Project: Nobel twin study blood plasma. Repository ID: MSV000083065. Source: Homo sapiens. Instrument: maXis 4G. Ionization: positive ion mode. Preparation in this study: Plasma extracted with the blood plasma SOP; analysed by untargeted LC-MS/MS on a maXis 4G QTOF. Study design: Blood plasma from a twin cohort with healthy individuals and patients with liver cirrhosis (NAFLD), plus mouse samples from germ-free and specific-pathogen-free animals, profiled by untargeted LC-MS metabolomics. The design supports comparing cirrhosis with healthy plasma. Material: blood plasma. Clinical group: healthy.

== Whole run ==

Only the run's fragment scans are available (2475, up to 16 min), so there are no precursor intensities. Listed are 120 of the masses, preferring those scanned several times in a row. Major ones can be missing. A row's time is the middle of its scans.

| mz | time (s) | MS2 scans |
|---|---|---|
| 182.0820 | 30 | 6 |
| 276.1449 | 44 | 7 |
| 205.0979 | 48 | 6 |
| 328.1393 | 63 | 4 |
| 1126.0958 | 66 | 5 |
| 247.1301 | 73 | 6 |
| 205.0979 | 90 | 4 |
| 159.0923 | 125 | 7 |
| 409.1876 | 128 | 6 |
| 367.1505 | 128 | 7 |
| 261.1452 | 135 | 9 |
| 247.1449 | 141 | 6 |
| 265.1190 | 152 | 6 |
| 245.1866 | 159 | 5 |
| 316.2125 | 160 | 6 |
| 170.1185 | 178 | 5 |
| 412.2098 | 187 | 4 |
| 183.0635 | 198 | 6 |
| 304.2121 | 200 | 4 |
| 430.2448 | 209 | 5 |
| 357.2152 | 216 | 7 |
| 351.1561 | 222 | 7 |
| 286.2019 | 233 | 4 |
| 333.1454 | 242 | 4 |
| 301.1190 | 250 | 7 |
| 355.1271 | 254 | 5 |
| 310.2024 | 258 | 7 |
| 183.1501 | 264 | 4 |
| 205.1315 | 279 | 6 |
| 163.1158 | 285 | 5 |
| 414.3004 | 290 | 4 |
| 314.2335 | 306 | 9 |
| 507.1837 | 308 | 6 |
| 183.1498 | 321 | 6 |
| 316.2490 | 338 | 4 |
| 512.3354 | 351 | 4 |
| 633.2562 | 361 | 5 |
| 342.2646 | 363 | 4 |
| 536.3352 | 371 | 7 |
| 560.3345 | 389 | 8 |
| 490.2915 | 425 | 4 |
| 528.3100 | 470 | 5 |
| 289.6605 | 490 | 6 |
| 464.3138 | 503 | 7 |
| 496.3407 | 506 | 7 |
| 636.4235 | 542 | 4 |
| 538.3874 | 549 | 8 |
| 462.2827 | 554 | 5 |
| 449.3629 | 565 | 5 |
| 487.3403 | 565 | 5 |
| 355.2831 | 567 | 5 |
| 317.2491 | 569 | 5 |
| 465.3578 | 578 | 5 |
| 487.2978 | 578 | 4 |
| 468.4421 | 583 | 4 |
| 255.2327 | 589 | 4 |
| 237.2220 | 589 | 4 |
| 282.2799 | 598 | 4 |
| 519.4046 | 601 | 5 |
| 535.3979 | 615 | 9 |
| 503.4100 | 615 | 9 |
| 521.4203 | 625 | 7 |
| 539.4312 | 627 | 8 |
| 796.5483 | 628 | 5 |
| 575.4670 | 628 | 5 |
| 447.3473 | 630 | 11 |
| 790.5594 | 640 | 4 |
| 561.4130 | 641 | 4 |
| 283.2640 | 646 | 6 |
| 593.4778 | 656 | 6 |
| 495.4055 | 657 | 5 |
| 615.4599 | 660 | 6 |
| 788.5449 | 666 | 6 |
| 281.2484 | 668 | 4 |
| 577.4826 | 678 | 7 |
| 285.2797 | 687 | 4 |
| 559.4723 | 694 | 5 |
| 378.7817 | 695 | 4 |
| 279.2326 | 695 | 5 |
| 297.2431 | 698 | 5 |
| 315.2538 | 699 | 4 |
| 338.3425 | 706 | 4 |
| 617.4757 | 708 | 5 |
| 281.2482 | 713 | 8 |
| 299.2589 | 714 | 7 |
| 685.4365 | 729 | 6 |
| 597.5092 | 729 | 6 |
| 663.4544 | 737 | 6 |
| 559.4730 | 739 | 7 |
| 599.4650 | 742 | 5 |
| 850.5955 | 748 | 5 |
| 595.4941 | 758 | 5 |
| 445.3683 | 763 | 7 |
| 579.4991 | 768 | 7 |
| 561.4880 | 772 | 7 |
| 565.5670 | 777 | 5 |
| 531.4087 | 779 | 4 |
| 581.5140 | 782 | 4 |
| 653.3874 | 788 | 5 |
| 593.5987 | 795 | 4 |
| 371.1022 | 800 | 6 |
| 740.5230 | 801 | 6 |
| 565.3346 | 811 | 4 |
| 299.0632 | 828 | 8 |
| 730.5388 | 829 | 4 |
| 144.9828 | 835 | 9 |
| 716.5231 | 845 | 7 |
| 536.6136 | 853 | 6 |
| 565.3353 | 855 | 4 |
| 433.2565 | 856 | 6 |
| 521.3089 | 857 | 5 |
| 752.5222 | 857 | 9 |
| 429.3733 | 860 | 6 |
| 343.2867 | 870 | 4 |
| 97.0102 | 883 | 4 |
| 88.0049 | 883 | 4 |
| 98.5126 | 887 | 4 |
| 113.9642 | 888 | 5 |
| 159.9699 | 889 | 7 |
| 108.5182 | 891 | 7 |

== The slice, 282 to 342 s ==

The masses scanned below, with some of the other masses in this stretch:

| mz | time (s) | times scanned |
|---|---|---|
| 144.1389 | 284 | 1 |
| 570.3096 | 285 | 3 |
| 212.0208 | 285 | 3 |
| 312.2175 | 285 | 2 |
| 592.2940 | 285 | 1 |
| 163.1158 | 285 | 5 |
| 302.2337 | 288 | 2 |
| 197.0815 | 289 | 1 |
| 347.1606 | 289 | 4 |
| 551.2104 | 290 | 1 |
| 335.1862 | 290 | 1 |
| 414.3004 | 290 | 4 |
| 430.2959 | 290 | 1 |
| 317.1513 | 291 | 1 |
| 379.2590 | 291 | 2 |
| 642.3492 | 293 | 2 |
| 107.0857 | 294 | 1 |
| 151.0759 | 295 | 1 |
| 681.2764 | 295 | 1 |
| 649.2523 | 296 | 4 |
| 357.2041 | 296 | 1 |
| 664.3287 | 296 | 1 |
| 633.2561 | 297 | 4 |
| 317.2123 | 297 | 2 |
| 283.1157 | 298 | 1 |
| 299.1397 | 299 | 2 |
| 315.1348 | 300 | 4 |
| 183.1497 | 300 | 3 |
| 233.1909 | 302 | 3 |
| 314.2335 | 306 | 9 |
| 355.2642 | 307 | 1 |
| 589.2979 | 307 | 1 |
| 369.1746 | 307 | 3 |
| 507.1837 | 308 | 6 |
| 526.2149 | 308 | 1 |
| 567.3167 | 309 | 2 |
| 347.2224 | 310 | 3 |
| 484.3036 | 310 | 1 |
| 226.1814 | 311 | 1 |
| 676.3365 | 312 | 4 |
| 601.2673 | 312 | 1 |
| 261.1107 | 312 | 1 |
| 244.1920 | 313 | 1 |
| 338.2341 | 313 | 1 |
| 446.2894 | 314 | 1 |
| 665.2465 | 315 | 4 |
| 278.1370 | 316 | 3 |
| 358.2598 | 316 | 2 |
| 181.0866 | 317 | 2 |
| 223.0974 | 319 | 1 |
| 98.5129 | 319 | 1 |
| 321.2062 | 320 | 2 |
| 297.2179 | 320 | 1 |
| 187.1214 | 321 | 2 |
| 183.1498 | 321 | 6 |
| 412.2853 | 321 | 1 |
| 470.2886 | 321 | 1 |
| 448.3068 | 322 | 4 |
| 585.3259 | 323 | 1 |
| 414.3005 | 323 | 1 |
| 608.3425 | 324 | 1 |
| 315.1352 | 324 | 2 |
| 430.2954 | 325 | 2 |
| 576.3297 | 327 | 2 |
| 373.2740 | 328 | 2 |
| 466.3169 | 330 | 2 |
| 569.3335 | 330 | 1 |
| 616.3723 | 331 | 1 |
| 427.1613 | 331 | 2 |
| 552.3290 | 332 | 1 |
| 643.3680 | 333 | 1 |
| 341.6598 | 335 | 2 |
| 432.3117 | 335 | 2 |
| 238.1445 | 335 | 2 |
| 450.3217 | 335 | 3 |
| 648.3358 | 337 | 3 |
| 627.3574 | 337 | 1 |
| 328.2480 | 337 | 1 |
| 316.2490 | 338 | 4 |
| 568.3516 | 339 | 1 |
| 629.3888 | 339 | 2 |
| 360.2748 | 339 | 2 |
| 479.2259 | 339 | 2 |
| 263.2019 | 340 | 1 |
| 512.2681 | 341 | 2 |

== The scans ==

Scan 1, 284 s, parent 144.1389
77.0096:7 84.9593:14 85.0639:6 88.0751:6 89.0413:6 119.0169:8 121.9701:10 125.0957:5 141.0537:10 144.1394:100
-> Best ion formula, uncertain: C8H18NO+.

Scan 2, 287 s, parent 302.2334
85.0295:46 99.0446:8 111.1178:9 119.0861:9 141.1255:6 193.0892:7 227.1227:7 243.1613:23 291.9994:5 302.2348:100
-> Composition C16H32NO4+; not identified further. Estimated probability 0.96.
Assigned peaks:
  302.2348: C16H32NO4+ precursor
  243.1613: C13H23O4+ (loss of C3H9N)
  119.0861: C9H11+
  111.1178: C8H15+
  99.0446: C5H7O2+
  85.0295: C4H5O2+

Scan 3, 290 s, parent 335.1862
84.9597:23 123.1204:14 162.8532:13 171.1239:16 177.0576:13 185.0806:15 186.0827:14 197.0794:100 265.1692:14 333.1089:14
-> Best ion formula, uncertain: C19H27O5+. A better scan would help confirm this. Some main peaks are unassigned, so the spectrum may be mixed.

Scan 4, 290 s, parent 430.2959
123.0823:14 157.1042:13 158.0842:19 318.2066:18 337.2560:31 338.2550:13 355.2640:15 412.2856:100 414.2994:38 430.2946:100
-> Composition C26H40NO4+; not identified further. May be an in-source fragment. Estimated probability 0.97.
Assigned peaks:
  430.2946: C26H40NO4+ precursor
  412.2856: C26H38NO3+ (loss of H2O)
  355.2640: C24H35O2+ (loss of C2H5NO2)
  337.2560: C24H33O+ (loss of C2H7NO3)
  318.2066: C19H28NO3+

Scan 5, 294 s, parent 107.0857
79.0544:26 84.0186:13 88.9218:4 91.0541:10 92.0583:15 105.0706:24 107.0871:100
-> Composition C8H11+; not identified further. A better scan would help confirm this.

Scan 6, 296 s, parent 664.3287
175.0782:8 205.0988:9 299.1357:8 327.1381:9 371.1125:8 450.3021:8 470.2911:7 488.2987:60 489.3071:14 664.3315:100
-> C32H51NNaO12+; most likely C32H51NO12 as [M+Na]+. No structure assigned. Another ion of the same compound would help confirm this. Estimated probability 0.73.
Assigned peaks:
  664.3315: C32H51NNaO12+ precursor
  488.2987: C26H43NNaO6+
  371.1125: C18H20NaO7+
  299.1357: C11H23O9+

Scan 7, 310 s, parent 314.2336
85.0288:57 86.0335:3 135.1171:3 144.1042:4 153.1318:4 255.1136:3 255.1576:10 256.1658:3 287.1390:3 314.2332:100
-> Composition C17H32NO4+; not identified further. A better scan would help confirm this. Estimated probability 0.97.
Assigned peaks:
  314.2332: C17H32NO4+ precursor
  135.1171: C10H15+
  85.0288: C4H5O2+

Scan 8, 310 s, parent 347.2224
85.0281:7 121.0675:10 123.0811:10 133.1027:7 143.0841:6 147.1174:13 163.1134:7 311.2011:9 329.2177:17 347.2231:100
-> C21H31O4+; most likely C21H30O4 as [M+H]+. No structure assigned.

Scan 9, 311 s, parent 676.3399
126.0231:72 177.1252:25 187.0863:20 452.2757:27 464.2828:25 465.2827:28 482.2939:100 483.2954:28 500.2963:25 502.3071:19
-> Best ion formula, uncertain: C32H54NO12S+. A better scan would help confirm this. Estimated probability 0.78.
Assigned peaks:
  502.3071: C22H48NO9S+
  500.2963: C30H44O4S+•
  465.2827: C30H41O2S+
  452.2757: C29H40O2S+•
  126.0231: C2H8NO3S+
Candidates for C32H53NO12S [M+H]+, with the chance of each:
  CC(CCC(=O)NCCS(=O)(=O)O)C1CCC2C3CCC4CC(OC5OC(C(=O)O)C(O)C(O)C5O)CCC4(C)C3CC(O)C12C: 0.06
  CC(CCC(=O)NCCS(=O)(=O)O)C1CCC2C3CC(O)C4CC(OC5OC(C(=O)O)C(O)C(O)C5O)CCC4(C)C3CCC12C: 0.05
  CC(CCC(=O)NCCS(=O)(=O)O)C1CCC2C3C(O)CC4CC(OC5OC(C(=O)O)C(O)C(O)C5O)CCC4(C)C3CCC12C (in silico): 0.03
  not listed: 0.86

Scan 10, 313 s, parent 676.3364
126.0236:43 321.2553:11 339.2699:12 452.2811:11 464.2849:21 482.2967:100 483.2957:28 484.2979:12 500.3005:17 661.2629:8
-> C32H54NO12S+; most likely C32H53NO12S as [M+H]+. No structure assigned. Estimated probability 0.72.
Assigned peaks:
  339.2699: C24H35O+
Candidates for C32H53NO12S [M+H]+, with the chance of each:
  CC(CCC(=O)NCCS(=O)(=O)O)C1CCC2C3CCC4CC(OC5OC(C(=O)O)C(O)C(O)C5O)CCC4(C)C3CC(O)C12C: 0.08
  CC(CCC(=O)NCCS(=O)(=O)O)C1CCC2C3CC(O)C4CC(OC5OC(C(=O)O)C(O)C(O)C5O)CCC4(C)C3CCC12C: 0.06
  CC(CCC(=O)NCCS(=O)(=O)O)C1CCC2C3C(O)CC4CC(OC5OC(C(=O)O)C(O)C(O)C5O)CCC4(C)C3CCC12C (in silico): 0.04
  not listed: 0.82

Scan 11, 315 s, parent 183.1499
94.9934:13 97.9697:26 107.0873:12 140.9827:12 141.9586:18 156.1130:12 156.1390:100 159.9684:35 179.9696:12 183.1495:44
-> Best ion formula, uncertain: C10H19N2O+. Some main peaks are unassigned, so the spectrum may be mixed.

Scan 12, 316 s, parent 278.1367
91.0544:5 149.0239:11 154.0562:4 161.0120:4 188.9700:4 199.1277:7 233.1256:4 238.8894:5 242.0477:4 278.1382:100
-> Fragments with one fitting formula: 91.0544 C7H7+.

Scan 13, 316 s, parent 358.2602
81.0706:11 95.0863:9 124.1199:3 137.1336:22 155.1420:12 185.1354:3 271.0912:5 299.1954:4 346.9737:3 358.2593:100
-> Best ion formula, uncertain: C19H36NO5+. A better scan would help confirm this.

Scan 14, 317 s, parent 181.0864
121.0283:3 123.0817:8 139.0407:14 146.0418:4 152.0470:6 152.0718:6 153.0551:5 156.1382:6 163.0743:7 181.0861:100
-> C10H13O3+; most likely C10H12O3 as [M+H]+. No structure assigned.

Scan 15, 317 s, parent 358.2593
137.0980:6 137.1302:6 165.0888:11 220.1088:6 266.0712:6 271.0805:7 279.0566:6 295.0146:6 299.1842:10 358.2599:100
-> Best ion formula, uncertain: C19H36NO5+. A better scan would help confirm this.

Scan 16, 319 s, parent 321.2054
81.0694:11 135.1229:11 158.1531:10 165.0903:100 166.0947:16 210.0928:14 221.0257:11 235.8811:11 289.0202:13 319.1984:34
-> Best ion formula, uncertain: C19H29O4+. A better scan would help confirm this. Some main peaks are unassigned, so the spectrum may be mixed.

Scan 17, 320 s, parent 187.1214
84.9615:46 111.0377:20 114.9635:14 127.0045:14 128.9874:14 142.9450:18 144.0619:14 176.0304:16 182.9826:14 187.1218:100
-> Best ion formula, uncertain: C10H16N2Na+. Another ion of the same compound would help confirm this. Some main peaks are unassigned, so the spectrum may be mixed.

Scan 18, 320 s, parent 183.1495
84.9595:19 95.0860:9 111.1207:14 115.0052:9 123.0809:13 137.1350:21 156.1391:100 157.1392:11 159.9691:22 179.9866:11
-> C10H19N2O+; most likely C10H18N2O as [M+H]+. No structure assigned. Estimated probability 0.79.
Assigned peaks:
  156.1391: C9H18NO+ (loss of HCN)
  123.0809: C8H11O+ (loss of C2H8N2)
  95.0860: C7H11+ (loss of C3H8N2O)

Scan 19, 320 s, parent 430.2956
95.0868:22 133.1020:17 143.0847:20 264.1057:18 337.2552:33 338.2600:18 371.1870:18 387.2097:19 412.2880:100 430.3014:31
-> Best ion formula, uncertain: C26H40NO4+. Some main peaks are unassigned, so the spectrum may be mixed.

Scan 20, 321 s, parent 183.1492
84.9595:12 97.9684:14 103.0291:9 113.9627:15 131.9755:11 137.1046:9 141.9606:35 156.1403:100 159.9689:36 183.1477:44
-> Composition C10H19N2O+; not identified further. A better scan would help confirm this. Some main peaks are unassigned, so the spectrum may be mixed.

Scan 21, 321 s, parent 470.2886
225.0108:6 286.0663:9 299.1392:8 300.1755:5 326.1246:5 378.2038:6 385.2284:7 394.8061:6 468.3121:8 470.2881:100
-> Composition C26H41NNaO5+; not identified further. Another ion of the same compound would help confirm this.

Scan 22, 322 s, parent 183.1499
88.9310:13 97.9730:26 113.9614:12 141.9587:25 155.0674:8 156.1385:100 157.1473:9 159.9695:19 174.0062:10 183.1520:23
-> C10H19N2O+; most likely C10H18N2O as [M+H]+. No structure assigned. Estimated probability 0.86.
Assigned peaks:
  183.1520: C10H19N2O+ precursor
  156.1385: C9H18NO+ (loss of HCN)

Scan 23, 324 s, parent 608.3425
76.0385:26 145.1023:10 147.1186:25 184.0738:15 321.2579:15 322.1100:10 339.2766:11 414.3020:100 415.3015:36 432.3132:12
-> Best ion formula, uncertain: C32H50NO10+. Estimated probability 0.79.
Assigned peaks:
  432.3132: C26H42NO4+
  415.3015: C30H39O+
  414.3020: C26H40NO3+
  322.1100: C19H16NO4+
  321.2579: C24H33+
  145.1023: C11H13+
Candidates for C32H51NO11 [M+H-H2O]+, with the chance of each:
  Glycochenodeoxycholic acid 3-glucuronide, CC(CCC(=O)NCC(=O)O)C1CCC2C3C(O)CC4CC(OC5OC(C(=O)O)C(O)C(O)C5O)CCC4(C)C3CCC12C: 0.19
  not listed: 0.81

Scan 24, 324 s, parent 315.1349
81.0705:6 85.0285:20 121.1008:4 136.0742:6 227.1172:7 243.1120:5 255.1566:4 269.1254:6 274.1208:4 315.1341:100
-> Best ion formula, uncertain: C17H19N2O4+.

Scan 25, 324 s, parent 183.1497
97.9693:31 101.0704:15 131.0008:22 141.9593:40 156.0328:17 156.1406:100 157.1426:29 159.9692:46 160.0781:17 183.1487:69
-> Composition C10H19N2O+; not identified further. A better scan would help confirm this. Some main peaks are unassigned, so the spectrum may be mixed.

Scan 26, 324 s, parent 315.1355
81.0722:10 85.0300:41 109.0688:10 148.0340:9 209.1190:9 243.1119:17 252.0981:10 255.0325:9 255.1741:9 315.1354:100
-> Best ion formula, uncertain: C17H19N2O4+. A better scan would help confirm this.

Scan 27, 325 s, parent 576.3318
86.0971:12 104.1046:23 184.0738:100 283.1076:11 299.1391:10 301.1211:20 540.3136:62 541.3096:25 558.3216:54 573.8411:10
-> Tentatively the lipid PC 20:3;O (C28H50NO9P, [M+H]+). Estimated probability 0.56.
Assigned peaks:
  558.3216: C28H49NO8P+ (loss of H2O)
  540.3136: C28H47NO7P+ (loss of 2 H2O)
  301.1211: C14H22O5P+
  283.1076: C13H17NO6+•
  184.0738: C5H15NO4P+
  86.0971: C5H12N+

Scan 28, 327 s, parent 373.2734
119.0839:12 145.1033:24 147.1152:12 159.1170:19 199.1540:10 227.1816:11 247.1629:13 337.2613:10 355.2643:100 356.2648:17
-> Composition C24H37O3+; not identified further. Estimated probability 1.00.
Assigned peaks:
  355.2643: C24H35O2+ (loss of H2O)
  227.1816: C17H23+
  159.1170: C12H15+

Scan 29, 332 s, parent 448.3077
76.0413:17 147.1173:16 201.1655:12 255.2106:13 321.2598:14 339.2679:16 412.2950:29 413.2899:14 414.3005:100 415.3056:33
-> Composition C26H42NO5+; not identified further.

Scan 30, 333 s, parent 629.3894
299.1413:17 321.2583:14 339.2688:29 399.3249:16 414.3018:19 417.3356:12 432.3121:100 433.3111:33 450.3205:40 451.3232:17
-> C33H57O11+; most likely C33H56O11 as [M+H]+. No structure assigned. A better scan would help confirm this. Estimated probability 0.79.
Assigned peaks:
  433.3111: C30H41O2+
  339.2688: C24H35O+
  321.2583: C24H33+

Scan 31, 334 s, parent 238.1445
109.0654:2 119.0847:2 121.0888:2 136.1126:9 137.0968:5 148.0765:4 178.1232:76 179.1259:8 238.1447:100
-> C13H20NO3+; most likely C13H19NO3 as [M+H]+. No structure assigned. Estimated probability 0.86.
Assigned peaks:
  238.1447: C13H20NO3+ precursor
  178.1232: C11H16NO+ (loss of C2H4O2)
  148.0765: C9H10NO+ (loss of C4H10O2)
  137.0968: C9H13O+
  136.1126: C9H14N+

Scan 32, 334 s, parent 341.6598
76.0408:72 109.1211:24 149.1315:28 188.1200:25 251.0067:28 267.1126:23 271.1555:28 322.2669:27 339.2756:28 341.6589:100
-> No annotation.

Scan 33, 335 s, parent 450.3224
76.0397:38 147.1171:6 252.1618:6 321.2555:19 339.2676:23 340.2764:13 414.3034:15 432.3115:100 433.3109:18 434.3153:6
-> Likely Glycoursodeoxycholic acid, CC(CCC(=O)NCC(=O)O)C1CCC2C3C(O)CC4CC(O)CCC4(C)C3CCC12C or a close isomer (C26H43NO5, [M+H]+). Estimated probability 0.84.
Assigned peaks:
  432.3115: C26H42NO4+ (loss of H2O)
  414.3034: C26H40NO3+ (loss of 2 H2O)
  340.2764: C24H36O+•
  252.1618: C14H22NO3+
  147.1171: C11H15+
  76.0397: C2H6NO2+

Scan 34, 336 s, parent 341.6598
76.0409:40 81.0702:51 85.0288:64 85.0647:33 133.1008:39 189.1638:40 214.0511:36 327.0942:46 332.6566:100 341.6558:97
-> Fragments with one fitting formula: 85.0288 C4H5O2+, 81.0702 C6H9+.

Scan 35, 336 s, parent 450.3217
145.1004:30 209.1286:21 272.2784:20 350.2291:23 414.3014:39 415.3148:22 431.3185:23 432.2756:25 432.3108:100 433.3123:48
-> Tentatively glycodeoxycholic acid, CC(CCC(=O)NCC(=O)O)C1CCC2C3CCC4CC(O)CCC4(C)C3CC(O)C12C or a related isomer (C26H43NO5, [M+H]+). Some main peaks are unassigned, so the spectrum may be mixed.

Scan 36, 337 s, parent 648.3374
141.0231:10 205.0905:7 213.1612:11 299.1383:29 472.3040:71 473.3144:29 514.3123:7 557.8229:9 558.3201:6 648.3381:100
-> C32H51NNaO11+; most likely C32H51NO11 as [M+Na]+. No structure assigned. A better scan would help confirm this. Estimated probability 0.73.
Assigned peaks:
  648.3381: C32H51NNaO11+ precursor
  473.3144: C25H45O8+
  472.3040: C26H43NNaO5+
  299.1383: C14H21NO6+•
  205.0905: C15H11N+•
Candidates for C32H51NO11 [M+Na]+, with the chance of each:
  CC(CCC(=O)NCC(=O)O)C1CCC2C3CCC4CC(OC5OC(C(=O)O)C(O)C(O)C5O)CCC4(C)C3CC(O)C12C (in silico): 0.08
  Glycochenodeoxycholic acid 3-glucuronide, CC(CCC(=O)NCC(=O)O)C1CCC2C3C(O)CC4CC(OC5OC(C(=O)O)C(O)C(O)C5O)CCC4(C)C3CCC12C: 0.04
  not listed: 0.88

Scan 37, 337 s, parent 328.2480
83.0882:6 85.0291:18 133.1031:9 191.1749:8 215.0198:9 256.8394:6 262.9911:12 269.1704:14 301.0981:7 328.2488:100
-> Best ion formula, uncertain: C18H34NO4+.

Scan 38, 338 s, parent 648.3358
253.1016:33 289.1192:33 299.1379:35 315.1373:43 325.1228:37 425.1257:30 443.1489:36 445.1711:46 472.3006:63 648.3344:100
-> C32H51NNaO11+; most likely C32H51NO11 as [M+Na]+. No structure assigned. A better scan would help confirm this. Estimated probability 0.73.
Assigned peaks:
  648.3344: C32H51NNaO11+ precursor
  299.1379: C14H21NO6+•
Candidates for C32H51NO11 [M+Na]+, with the chance of each:
  CC(CCC(=O)NCC(=O)O)C1CCC2C3CCC4CC(OC5OC(C(=O)O)C(O)C(O)C5O)CCC4(C)C3CC(O)C12C (in silico): 0.08
  Glycochenodeoxycholic acid 3-glucuronide, CC(CCC(=O)NCC(=O)O)C1CCC2C3C(O)CC4CC(OC5OC(C(=O)O)C(O)C(O)C5O)CCC4(C)C3CCC12C: 0.04
  not listed: 0.88

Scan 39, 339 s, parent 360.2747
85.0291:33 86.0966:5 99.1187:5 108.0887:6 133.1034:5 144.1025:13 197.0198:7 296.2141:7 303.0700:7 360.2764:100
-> Fragments are those of a acylcarnitine. Mass fits CAR 12:0;O, C19H37NO5, as [M+H]+. The places of the oxygens and of any double bond are not determined.
Assigned peaks:
  360.2764: C19H38NO5+ precursor
  144.1025: C7H14NO2+
  86.0966: C5H12N+
  85.0291: C4H5O2+

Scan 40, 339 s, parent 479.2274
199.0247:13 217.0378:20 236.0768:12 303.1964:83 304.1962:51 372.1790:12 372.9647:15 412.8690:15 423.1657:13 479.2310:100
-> Losses from the precursor: C4H8 to 423.1657, C6H8O6 to 303.1964.

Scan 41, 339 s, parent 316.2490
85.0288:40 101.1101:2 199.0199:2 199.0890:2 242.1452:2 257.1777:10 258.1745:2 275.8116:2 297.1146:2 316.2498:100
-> Composition C17H34NO4+; not identified further. Estimated probability 1.00.
Assigned peaks:
  316.2498: C17H34NO4+ precursor
  85.0288: C4H5O2+

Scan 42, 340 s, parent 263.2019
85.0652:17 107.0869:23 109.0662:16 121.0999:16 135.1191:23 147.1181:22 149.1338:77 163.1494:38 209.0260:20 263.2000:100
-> Best ion formula, uncertain: C17H27O2+. Estimated probability 0.84.
Assigned peaks:
  263.2000: C17H27O2+ precursor
  163.1494: C12H19+
  149.1338: C11H17+
  147.1181: C11H15+
  109.0662: C7H9O+
  107.0869: C8H11+
  85.0652: C5H9O+

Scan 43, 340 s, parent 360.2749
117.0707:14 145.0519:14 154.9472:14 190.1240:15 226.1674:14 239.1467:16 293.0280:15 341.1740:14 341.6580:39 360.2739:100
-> Best ion formula, uncertain: C19H38NO5+. A better scan would help confirm this.

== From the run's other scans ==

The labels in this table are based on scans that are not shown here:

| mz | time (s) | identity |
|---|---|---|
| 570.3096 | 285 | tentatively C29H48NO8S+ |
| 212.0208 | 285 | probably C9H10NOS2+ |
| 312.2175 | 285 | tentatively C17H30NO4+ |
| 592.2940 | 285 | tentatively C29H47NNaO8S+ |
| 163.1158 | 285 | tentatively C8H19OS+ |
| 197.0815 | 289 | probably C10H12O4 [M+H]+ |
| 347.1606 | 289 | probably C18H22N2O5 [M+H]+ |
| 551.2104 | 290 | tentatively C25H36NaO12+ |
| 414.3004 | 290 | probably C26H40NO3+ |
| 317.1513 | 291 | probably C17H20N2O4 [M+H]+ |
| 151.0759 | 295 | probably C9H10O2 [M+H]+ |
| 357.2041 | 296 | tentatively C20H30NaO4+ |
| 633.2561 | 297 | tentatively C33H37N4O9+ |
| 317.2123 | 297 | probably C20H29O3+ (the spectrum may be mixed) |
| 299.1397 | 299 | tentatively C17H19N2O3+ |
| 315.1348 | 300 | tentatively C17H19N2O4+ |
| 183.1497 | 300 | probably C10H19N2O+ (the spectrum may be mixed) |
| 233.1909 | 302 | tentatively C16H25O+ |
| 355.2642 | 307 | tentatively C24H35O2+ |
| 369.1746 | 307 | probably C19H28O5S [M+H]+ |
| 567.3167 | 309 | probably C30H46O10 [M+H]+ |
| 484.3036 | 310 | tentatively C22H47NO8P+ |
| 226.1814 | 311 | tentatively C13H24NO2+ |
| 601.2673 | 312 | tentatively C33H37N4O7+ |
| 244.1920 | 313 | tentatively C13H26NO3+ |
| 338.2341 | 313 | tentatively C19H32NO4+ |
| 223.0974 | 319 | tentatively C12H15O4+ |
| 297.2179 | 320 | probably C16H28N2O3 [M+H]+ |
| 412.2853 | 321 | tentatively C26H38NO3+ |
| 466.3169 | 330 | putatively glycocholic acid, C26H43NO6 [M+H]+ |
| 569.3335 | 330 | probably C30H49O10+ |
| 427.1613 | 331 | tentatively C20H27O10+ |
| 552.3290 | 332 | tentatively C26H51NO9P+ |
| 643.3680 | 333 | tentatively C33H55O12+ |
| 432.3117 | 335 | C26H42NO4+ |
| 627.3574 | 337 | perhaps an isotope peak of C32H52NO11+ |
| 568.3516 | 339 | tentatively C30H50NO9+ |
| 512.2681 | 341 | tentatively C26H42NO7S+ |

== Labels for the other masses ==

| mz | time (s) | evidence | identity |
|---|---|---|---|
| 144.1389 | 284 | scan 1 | tentatively C8H18NO+ |
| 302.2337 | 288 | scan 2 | C16H32NO4+ |
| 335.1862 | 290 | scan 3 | tentatively C19H27O5+ (the spectrum may be mixed) |
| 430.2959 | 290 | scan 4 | C26H40NO4+ |
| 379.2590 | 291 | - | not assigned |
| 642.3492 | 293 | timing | probably [M+H]+ of the molecule that gives 664.3287 (C32H51NO12) |
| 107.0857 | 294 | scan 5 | probably C8H11+ |
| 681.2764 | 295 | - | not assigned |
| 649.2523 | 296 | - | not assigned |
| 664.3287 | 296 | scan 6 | probably C32H51NO12 [M+Na]+ |
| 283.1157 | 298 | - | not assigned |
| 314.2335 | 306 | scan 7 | probably C17H32NO4+ |
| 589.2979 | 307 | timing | probably [M+Na]+ of the molecule that gives 567.3167 (C30H46O10) |
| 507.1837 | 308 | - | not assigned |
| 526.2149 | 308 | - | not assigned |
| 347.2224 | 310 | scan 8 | probably C21H30O4 [M+H]+ |
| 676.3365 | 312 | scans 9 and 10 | probably C32H53NO12S [M+H]+ |
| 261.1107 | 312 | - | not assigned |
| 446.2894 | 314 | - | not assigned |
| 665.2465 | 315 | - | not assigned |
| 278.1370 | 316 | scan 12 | not assigned |
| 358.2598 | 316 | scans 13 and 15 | tentatively C19H36NO5+ |
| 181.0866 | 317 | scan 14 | probably C10H12O3 [M+H]+ |
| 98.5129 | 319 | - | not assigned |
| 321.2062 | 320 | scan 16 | tentatively C19H29O4+ (the spectrum may be mixed) |
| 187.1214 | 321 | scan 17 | tentatively C10H16N2Na+ (the spectrum may be mixed) |
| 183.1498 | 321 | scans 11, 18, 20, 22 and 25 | probably C10H18N2O [M+H]+ |
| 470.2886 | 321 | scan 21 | probably C26H41NNaO5+ |
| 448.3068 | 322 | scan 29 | probably C26H42NO5+ |
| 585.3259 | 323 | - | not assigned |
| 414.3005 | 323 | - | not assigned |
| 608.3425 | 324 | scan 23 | tentatively C32H50NO10+ |
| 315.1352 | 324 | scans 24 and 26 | tentatively C17H19N2O4+ |
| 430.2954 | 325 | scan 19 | tentatively C26H40NO4+ (the spectrum may be mixed) |
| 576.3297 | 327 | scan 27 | tentatively PC 20:3;O, C28H50NO9P [M+H]+ |
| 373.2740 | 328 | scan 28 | C24H37O3+ |
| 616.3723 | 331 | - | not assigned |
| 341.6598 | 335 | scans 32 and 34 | not assigned |
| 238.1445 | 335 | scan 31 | probably C13H19NO3 [M+H]+ |
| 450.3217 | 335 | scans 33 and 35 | likely Glycoursodeoxycholic acid or an isomer, C26H43NO5 [M+H]+ |
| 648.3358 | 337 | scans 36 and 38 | probably C32H51NO11 [M+Na]+ |
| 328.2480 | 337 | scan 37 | tentatively C18H34NO4+ |
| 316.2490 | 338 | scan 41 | C17H34NO4+ |
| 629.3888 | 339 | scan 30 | probably C33H56O11 [M+H]+ |
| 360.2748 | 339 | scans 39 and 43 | CAR 12:0;O, C19H37NO5 [M+H]+ |
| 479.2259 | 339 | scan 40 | not assigned |
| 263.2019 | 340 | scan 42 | tentatively C17H27O2+ |

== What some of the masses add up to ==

- At 296 s, 2 masses probably come from one molecule, C32H51NO12: 664.3287 [M+Na]+ and 642.3492 [M+H]+.
- At 309 s, 2 masses probably come from one molecule, C30H46O10: 567.3167 [M+H]+ and 589.2979 [M+Na]+.